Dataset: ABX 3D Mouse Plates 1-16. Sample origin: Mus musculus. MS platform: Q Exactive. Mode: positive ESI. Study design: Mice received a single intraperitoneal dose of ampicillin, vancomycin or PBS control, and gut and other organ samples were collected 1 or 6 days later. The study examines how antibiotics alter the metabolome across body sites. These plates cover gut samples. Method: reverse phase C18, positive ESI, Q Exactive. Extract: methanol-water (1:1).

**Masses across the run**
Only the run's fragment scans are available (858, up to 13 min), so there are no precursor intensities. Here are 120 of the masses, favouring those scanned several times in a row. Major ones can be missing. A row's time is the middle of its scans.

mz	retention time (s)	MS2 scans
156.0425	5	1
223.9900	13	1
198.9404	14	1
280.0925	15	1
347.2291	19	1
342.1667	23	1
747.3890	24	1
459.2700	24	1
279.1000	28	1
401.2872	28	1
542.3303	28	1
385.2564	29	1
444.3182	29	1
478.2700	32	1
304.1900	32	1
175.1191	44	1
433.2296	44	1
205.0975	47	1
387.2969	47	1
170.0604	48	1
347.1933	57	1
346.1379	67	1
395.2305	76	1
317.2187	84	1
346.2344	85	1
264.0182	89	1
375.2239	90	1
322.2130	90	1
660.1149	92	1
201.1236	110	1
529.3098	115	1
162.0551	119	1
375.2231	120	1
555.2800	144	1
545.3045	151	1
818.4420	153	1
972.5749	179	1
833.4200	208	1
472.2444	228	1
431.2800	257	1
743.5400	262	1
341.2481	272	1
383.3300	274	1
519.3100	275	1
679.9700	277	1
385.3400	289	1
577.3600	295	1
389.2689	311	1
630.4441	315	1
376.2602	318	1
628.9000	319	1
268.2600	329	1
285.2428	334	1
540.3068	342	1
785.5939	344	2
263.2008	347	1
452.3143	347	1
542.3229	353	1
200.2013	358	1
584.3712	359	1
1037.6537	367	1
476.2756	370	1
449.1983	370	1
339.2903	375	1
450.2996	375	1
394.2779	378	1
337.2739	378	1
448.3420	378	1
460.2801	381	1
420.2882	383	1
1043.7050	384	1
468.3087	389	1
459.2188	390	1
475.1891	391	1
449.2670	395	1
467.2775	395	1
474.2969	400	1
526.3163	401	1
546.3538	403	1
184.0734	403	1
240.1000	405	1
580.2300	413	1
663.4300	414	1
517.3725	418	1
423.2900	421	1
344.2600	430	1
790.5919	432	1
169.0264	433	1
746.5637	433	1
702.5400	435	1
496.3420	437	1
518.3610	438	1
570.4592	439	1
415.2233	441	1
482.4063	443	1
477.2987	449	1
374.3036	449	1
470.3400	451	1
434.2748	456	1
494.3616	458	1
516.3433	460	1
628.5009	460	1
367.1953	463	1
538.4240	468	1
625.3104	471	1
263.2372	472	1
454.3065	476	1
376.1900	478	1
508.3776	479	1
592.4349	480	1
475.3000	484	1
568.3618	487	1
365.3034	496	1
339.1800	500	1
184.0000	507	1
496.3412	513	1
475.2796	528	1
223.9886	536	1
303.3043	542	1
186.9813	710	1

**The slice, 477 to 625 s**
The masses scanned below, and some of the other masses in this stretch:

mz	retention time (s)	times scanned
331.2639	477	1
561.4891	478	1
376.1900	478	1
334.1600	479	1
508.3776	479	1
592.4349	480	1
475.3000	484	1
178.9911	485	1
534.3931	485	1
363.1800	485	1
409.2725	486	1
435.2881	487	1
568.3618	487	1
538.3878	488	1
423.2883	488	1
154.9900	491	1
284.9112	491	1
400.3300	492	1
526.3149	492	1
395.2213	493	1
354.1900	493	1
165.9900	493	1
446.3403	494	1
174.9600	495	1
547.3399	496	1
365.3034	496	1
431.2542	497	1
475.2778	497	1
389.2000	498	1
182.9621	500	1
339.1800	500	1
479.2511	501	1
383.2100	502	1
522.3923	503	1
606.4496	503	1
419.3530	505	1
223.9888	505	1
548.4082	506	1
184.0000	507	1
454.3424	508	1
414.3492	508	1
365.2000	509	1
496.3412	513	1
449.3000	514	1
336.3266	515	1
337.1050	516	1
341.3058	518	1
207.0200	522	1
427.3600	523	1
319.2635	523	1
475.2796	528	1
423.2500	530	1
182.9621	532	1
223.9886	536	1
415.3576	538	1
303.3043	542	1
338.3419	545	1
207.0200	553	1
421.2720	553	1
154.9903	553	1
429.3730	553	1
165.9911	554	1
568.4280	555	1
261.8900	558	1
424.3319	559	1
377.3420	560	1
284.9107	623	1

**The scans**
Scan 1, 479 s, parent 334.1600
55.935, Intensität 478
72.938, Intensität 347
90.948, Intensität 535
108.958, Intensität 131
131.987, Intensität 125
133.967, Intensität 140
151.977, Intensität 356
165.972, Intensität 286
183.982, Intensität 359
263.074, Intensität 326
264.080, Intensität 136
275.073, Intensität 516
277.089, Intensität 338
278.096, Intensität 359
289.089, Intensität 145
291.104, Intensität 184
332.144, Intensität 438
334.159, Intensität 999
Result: Likely iron adduct ion: FeC15H33NOCl+.

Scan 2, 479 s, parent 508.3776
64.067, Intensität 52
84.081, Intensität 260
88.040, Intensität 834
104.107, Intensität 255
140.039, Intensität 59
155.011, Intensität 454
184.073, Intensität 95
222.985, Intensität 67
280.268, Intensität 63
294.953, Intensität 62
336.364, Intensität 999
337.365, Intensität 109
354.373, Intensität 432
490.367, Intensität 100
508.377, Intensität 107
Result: Tentatively the lipid LPE O-21:1 (C26H54NO6P, [M+H]+).
Peak formulas, by exact mass: 84.081: C5H10N+; 88.040: C3H6NO2+; 104.107: C5H14NO+; 155.011: C3H8O5P+; 184.073: C5H15NO4P+; 336.364: C23H46N+; 354.373: C23H48NO+; 490.367: C26H53NO5P+; 508.377: precursor

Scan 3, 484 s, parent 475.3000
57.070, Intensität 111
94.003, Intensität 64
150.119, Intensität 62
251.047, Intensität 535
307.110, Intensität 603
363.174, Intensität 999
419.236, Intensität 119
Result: Tentatively bis(2,4-ditert-butylphenyl) hydrogen phosphate, CC(C)(C)c1ccc(OP(=O)(O)Oc2ccc(C(C)(C)C)cc2C(C)(C)C)c(C(C)(C)C)c1 (C28H43O4P, [M+H]+). Likely class: Organic phosphoric acids and derivatives.
Peak formulas, by exact mass: 57.070: C4H9+; 251.047: C12H12O4P+; 307.110: C16H20O4P+; 363.174: C20H28O4P+; 419.236: C24H36O4P+
Candidates for C28H43O4P [M+H]+, with the chance of each: bis(2,4-ditert-butylphenyl) hydrogen phosphate, CC(C)(C)c1ccc(OP(=O)(O)Oc2ccc(C(C)(C)C)cc2C(C)(C)C)c(C(C)(C)C)c1: 0.59; something else: 0.41

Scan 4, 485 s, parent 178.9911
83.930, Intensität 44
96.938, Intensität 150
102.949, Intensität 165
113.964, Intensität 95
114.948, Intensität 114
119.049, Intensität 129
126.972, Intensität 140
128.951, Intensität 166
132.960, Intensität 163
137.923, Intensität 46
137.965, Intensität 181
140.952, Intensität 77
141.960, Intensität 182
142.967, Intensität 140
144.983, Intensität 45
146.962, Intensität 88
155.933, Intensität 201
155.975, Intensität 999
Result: Likely inorganic or metal-containing ion.

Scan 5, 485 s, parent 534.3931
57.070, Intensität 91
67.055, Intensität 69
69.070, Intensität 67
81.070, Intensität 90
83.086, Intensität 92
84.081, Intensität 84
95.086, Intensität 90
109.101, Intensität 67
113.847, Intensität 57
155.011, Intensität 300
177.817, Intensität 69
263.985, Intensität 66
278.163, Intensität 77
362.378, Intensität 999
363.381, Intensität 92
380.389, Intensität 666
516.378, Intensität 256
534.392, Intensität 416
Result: Candidate ion formulas, none certain: C28H57NO6P+ 0.57. If right, neutral C28H56NO6P, [M+H]+. Assuming C28H57NO6P+: assigned ions: 380.389 C25H50NO+, 362.378 C25H48N+, 155.011 C3H8O5P+, 109.101 C8H13+, 95.086 C7H11+, 84.081 C5H10N+, 83.086 C6H11+, 81.070 C6H9+, 69.070 C5H9+, 67.055 C5H7+, 57.070 C4H9+. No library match.

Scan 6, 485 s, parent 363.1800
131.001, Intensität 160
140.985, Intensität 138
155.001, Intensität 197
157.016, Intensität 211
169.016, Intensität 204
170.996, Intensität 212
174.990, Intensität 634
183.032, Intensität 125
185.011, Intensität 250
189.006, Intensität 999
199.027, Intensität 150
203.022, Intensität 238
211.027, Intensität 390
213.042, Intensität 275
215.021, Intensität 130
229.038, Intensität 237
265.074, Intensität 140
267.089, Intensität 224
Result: Likely metal adduct ion.

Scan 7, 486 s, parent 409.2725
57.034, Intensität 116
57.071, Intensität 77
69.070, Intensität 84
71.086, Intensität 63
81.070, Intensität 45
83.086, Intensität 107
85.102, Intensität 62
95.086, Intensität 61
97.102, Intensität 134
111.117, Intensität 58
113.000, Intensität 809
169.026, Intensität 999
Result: C20H42O6P+; most likely C20H41O6P as [M+H]+. No structure assigned.
Peak formulas, by exact mass: 57.034: C3H5O+; 57.071: C4H9+; 69.070: C5H9+; 71.086: C5H11+; 81.070: C6H9+; 83.086: C6H11+; 85.102: C6H13+; 95.086: C7H11+; 97.102: C7H13+; 111.117: C8H15+; 113.000: CH6O4P+; 169.026: C4H10O5P+
Candidates for C20H41O6P [M+H]+, with the chance of each: CCCCCCCCCCCCCCCC1OCC(COP(=O)(O)OC)O1 (in silico): 0.19; something else: 0.81

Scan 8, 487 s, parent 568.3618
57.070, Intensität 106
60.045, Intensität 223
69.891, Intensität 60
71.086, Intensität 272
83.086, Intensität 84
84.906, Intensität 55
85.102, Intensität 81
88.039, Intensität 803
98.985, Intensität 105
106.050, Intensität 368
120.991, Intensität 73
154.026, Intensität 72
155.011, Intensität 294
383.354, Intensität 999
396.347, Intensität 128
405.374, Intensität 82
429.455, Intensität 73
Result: Tentatively the lipid LPS 21:0 (C27H54NO9P, [M+H]+).
Peak formulas, by exact mass: 57.070: C4H9+; 60.045: C2H6NO+; 71.086: C5H11+; 83.086: C6H11+; 85.102: C6H13+; 88.039: C3H6NO2+; 98.985: H4O4P+; 106.050: C3H8NO3+; 154.026: C3H9NO4P+; 155.011: C3H8O5P+; 383.354: C24H47O3+; 396.347: C24H46NO3+

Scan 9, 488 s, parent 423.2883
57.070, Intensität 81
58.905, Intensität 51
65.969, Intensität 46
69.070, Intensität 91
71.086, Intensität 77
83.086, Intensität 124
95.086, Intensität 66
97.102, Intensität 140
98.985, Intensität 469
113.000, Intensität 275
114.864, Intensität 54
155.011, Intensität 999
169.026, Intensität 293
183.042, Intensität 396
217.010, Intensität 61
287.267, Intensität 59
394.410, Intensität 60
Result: Tentatively the lipid LPA O-18:1 (C21H43O6P, [M+H]+).
Peak formulas, by exact mass: 57.070: C4H9+; 69.070: C5H9+; 71.086: C5H11+; 83.086: C6H11+; 95.086: C7H11+; 97.102: C7H13+; 98.985: H4O4P+; 113.000: CH6O4P+; 155.011: C3H8O5P+; 169.026: C4H10O5P+; 183.042: C5H12O5P+

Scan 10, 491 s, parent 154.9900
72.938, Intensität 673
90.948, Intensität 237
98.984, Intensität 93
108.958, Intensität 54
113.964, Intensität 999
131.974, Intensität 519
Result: Likely inorganic or metal-containing ion.

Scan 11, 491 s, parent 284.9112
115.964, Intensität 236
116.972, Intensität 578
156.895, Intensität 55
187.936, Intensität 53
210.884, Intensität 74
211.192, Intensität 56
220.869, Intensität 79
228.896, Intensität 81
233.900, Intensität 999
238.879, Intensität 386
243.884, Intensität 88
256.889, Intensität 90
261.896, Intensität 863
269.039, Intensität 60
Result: Likely inorganic or metal-containing ion.

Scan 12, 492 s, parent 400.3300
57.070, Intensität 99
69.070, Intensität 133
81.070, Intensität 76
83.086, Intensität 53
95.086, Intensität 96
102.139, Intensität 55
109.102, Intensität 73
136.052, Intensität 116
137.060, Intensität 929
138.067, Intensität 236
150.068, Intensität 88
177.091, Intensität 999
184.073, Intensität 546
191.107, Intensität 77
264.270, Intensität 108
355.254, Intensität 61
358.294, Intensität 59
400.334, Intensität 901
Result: Fragments with one fitting formula: 109.102 C8H13+, 95.086 C7H11+, 83.086 C6H11+, 81.070 C6H9+, 69.070 C5H9+, 57.070 C4H9+. Formula: undetermined. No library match.

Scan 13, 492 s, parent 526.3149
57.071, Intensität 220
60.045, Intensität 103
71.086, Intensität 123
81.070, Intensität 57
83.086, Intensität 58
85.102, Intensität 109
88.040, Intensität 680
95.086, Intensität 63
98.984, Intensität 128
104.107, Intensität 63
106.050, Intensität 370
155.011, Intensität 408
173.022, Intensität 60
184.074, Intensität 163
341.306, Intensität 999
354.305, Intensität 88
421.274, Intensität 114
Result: Tentatively the lipid LPS 18:0 (C24H48NO9P, [M+H]+).
Peak formulas, by exact mass: 57.071: C4H9+; 60.045: C2H6NO+; 71.086: C5H11+; 81.070: C6H9+; 83.086: C6H11+; 85.102: C6H13+; 88.040: C3H6NO2+; 95.086: C7H11+; 98.984: H4O4P+; 104.107: C5H14NO+; 106.050: C3H8NO3+; 155.011: C3H8O5P+; 173.022: C3H10O6P+; 184.074: C5H15NO4P+; 341.306: C21H41O3+; 421.274: C21H42O6P+

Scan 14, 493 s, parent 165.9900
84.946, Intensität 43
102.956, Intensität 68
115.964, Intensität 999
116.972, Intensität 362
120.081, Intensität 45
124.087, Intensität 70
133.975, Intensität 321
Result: Likely inorganic or metal-containing ion.

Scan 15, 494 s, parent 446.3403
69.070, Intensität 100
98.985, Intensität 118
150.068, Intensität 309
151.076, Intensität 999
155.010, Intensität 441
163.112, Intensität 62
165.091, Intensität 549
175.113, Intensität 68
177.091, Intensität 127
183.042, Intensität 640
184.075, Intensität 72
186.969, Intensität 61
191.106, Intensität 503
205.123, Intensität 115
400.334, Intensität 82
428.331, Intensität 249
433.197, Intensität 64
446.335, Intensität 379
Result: Precursor loses H2O to 428.331. Fragments with one fitting formula: 69.070 C5H9+. Formula: undetermined. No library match.

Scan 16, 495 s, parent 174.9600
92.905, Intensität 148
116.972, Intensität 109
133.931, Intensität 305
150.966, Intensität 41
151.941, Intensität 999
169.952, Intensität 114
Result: Likely inorganic or metal-containing ion.

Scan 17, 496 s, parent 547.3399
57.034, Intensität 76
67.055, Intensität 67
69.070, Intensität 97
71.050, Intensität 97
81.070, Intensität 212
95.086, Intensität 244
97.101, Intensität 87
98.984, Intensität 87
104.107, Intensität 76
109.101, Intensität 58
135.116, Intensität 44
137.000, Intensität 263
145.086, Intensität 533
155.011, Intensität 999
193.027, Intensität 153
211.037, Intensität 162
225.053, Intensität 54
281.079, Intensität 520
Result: C28H52O8P+; most likely C28H51O8P as [M+H]+. No structure assigned. Likely class: Glycerophospholipids.
Peak formulas, by exact mass: 57.034: C3H5O+; 67.055: C5H7+; 69.070: C5H9+; 71.050: C4H7O+; 81.070: C6H9+; 95.086: C7H11+; 97.101: C7H13+; 98.984: H4O4P+; 109.101: C8H13+; 137.000: C3H6O4P+; 145.086: C7H13O3+; 155.011: C3H8O5P+; 193.027: C6H10O5P+; 211.037: C6H12O6P+; 225.053: C7H14O6P+; 281.079: C10H18O7P+

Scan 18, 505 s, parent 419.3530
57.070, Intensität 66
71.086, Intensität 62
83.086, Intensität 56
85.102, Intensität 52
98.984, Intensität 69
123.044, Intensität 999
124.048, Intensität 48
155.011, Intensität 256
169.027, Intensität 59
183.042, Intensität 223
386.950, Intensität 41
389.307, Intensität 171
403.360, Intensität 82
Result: Ion formula probably C27H47O3+.
Peak formulas, by exact mass: 57.070: C4H9+; 71.086: C5H11+; 83.086: C6H11+; 85.102: C6H13+; 123.044: C7H7O2+; 389.307: C25H41O3+

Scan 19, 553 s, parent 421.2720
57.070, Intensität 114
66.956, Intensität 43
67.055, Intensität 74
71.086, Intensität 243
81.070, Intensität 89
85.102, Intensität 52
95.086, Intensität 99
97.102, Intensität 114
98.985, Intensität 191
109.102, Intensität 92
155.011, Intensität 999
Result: Ion formula probably C21H42O6P+. Likely class: Glycerophospholipids.
Peak formulas, by exact mass: 57.070: C4H9+; 67.055: C5H7+; 71.086: C5H11+; 81.070: C6H9+; 85.102: C6H13+; 95.086: C7H11+; 97.102: C7H13+; 98.985: H4O4P+; 109.102: C8H13+; 155.011: C3H8O5P+
Candidates for C21H41O6P [M+H]+, with the chance of each: CPA(18:0/0:0), CCCCCCCCCCCCCCCCCC(=O)OCC1COP(=O)(O)O1: 0.41; something else: 0.59

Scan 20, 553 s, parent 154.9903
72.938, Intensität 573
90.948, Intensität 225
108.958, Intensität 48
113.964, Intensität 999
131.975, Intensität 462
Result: Likely inorganic or metal-containing ion.

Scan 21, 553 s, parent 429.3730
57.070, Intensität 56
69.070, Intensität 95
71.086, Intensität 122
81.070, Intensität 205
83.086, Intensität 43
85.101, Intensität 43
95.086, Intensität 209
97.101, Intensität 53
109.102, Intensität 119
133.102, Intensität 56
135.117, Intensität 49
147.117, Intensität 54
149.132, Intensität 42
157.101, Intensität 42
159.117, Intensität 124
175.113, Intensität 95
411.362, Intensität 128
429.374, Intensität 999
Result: [M+H]+ of C29H48O2; a weak lead is CCC(CCC(C)C1CCC2C3C(=O)C=C4CC(O)CCC4(C)C3CCC12C)C(C)C or something close to it. Likely class: Steroids and steroid derivatives.
Peak formulas, by exact mass: 57.070: C4H9+; 69.070: C5H9+; 71.086: C5H11+; 81.070: C6H9+; 83.086: C6H11+; 85.101: C6H13+; 95.086: C7H11+; 97.101: C7H13+; 109.102: C8H13+; 133.102: C10H13+; 135.117: C10H15+; 147.117: C11H15+; 149.132: C11H17+; 157.101: C12H13+; 159.117: C12H15+; 175.113: C12H15O+; 411.362: C29H47O+; 429.374: precursor
Candidates for C29H48O2 [M+H]+, with the chance of each: CCC(CCC(C)C1CCC2C3C(=O)C=C4CC(O)CCC4(C)C3CCC12C)C(C)C: 0.27; Stigmastane-3,6-dione, CCC(CCC(C)C1CCC2C3CC(=O)C4CC(=O)CCC4(C)C3CCC12C)C(C)C: 0.08; CCC(CCC(C)C1CCC2C3C(C=O)=C4CC(O)CCC4(C)C3CCC12C)C(C)C: 0.04; CCC(CCC(C)C1CCC2C3C(=O)C(=O)C4CCCCC4(C)C3CCC12C)C(C)C: 0.03; something else: 0.58

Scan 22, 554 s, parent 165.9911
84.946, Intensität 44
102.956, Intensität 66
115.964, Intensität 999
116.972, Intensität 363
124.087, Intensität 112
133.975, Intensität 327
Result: Likely inorganic or metal-containing ion.

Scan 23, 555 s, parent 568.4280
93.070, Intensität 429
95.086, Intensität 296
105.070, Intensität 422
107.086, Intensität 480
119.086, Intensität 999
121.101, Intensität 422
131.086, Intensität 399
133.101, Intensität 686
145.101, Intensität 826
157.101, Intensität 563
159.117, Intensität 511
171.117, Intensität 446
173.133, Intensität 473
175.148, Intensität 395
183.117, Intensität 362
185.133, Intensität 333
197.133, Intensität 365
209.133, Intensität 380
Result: Fragments with one fitting formula: 173.133 C13H17+, 171.117 C13H15+, 159.117 C12H15+, 157.101 C12H13+, 145.101 C11H13+, 133.101 C10H13+, 131.086 C10H11+, 121.101 C9H13+, 119.086 C9H11+, 107.086 C8H11+, 105.070 C8H9+, 95.086 C7H11+, 93.070 C7H9+. Candidate ion formulas, none certain: C36H59NO2P+ 0.16. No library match.

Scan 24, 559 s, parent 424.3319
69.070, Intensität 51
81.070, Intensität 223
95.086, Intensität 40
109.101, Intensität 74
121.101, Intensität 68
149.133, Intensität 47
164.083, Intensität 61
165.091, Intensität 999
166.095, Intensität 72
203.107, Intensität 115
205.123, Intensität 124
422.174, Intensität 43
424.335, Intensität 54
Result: Fragments with one fitting formula: 121.101 C9H13+, 109.101 C8H13+, 81.070 C6H9+, 69.070 C5H9+. Formula: undetermined. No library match.

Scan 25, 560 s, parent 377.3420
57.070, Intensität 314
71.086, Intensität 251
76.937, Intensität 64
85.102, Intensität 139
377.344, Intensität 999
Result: C25H45O2+; most likely C25H44O2 as [M+H]+. No structure assigned.
Peak formulas, by exact mass: 57.070: C4H9+; 71.086: C5H11+; 85.102: C6H13+; 377.344: precursor
Candidates for C25H44O2 [M+H]+, with the chance of each: 5-Nonadecylresorcinol, CCCCCCCCCCCCCCCCCCCc1cc(O)cc(O)c1: 0.26; CC(C)(C)CCCCCCc1c(CCCCCC(C)(C)C)ccc(O)c1O: 0.04; 4-nonadecoxyphenol, CCCCCCCCCCCCCCCCCCCOc1ccc(O)cc1: 0.04; CC(C)(C)CCCCCCc1cc(O)c(O)cc1CCCCCC(C)(C)C: 0.03; something else: 0.63

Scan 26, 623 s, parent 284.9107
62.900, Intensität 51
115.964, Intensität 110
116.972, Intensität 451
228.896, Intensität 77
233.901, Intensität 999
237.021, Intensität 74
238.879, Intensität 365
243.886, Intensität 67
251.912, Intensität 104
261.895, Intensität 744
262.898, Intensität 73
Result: Likely inorganic or metal-containing ion.

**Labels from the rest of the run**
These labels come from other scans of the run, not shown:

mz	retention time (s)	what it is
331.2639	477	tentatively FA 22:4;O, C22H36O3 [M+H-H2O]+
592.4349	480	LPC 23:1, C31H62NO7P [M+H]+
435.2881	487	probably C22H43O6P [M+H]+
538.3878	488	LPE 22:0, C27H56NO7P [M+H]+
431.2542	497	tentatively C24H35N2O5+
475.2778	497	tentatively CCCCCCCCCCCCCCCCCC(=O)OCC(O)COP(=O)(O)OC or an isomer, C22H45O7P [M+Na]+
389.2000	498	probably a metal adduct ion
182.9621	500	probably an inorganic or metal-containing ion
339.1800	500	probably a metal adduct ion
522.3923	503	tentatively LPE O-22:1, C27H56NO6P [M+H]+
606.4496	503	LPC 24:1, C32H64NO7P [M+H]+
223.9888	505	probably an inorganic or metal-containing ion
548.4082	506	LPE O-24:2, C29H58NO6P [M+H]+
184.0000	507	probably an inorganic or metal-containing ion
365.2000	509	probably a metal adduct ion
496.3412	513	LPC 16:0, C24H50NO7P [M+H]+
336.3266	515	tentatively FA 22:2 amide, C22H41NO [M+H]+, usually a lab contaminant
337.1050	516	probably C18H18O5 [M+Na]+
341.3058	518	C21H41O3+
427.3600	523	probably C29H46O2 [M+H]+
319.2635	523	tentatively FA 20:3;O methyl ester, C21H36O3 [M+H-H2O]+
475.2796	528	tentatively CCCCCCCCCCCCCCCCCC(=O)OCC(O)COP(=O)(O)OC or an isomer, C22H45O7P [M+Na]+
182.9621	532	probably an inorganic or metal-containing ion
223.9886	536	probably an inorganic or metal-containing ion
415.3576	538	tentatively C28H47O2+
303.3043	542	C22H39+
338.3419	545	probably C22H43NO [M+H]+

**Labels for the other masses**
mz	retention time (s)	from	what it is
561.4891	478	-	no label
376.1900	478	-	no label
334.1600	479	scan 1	probably an iron adduct ion
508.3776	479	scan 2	tentatively LPE O-21:1, C26H54NO6P [M+H]+
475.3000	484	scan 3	tentatively bis(2,4-ditert-butylphenyl) hydrogen phosphate, C28H43O4P [M+H]+, usually a lab contaminant
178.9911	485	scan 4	probably an inorganic or metal-containing ion
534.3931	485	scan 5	no label
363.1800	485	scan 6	probably a metal adduct ion
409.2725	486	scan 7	probably C20H41O6P [M+H]+
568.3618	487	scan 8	tentatively LPS 21:0, C27H54NO9P [M+H]+
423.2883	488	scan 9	tentatively LPA O-18:1, C21H43O6P [M+H]+
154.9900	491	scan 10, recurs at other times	probably an inorganic or metal-containing ion (perhaps background, or a peak's tail)
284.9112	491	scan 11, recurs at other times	probably an inorganic or metal-containing ion (perhaps background, or a peak's tail)
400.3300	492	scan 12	no label
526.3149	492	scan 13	tentatively LPS 18:0, C24H48NO9P [M+H]+
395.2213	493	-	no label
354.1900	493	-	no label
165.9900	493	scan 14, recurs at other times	probably an inorganic or metal-containing ion (perhaps background, or a peak's tail)
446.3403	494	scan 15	no label
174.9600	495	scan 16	probably an inorganic or metal-containing ion
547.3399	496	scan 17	probably C28H51O8P [M+H]+
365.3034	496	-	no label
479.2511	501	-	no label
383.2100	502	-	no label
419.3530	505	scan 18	tentatively C27H47O3+
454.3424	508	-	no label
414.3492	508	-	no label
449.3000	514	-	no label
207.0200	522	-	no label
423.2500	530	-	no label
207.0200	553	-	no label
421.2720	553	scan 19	tentatively C21H42O6P+
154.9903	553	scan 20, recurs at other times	probably an inorganic or metal-containing ion (perhaps background, or a peak's tail)
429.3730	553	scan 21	tentatively CCC(CCC(C)C1CCC2C3C(=O)C=C4CC(O)CCC4(C)C3CCC12C)C(C)C or an isomer, C29H48O2 [M+H]+
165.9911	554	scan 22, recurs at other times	probably an inorganic or metal-containing ion (perhaps background, or a peak's tail)
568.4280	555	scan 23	no label
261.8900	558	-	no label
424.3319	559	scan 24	no label
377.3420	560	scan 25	probably C25H44O2 [M+H]+
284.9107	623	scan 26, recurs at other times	probably an inorganic or metal-containing ion (perhaps background, or a peak's tail)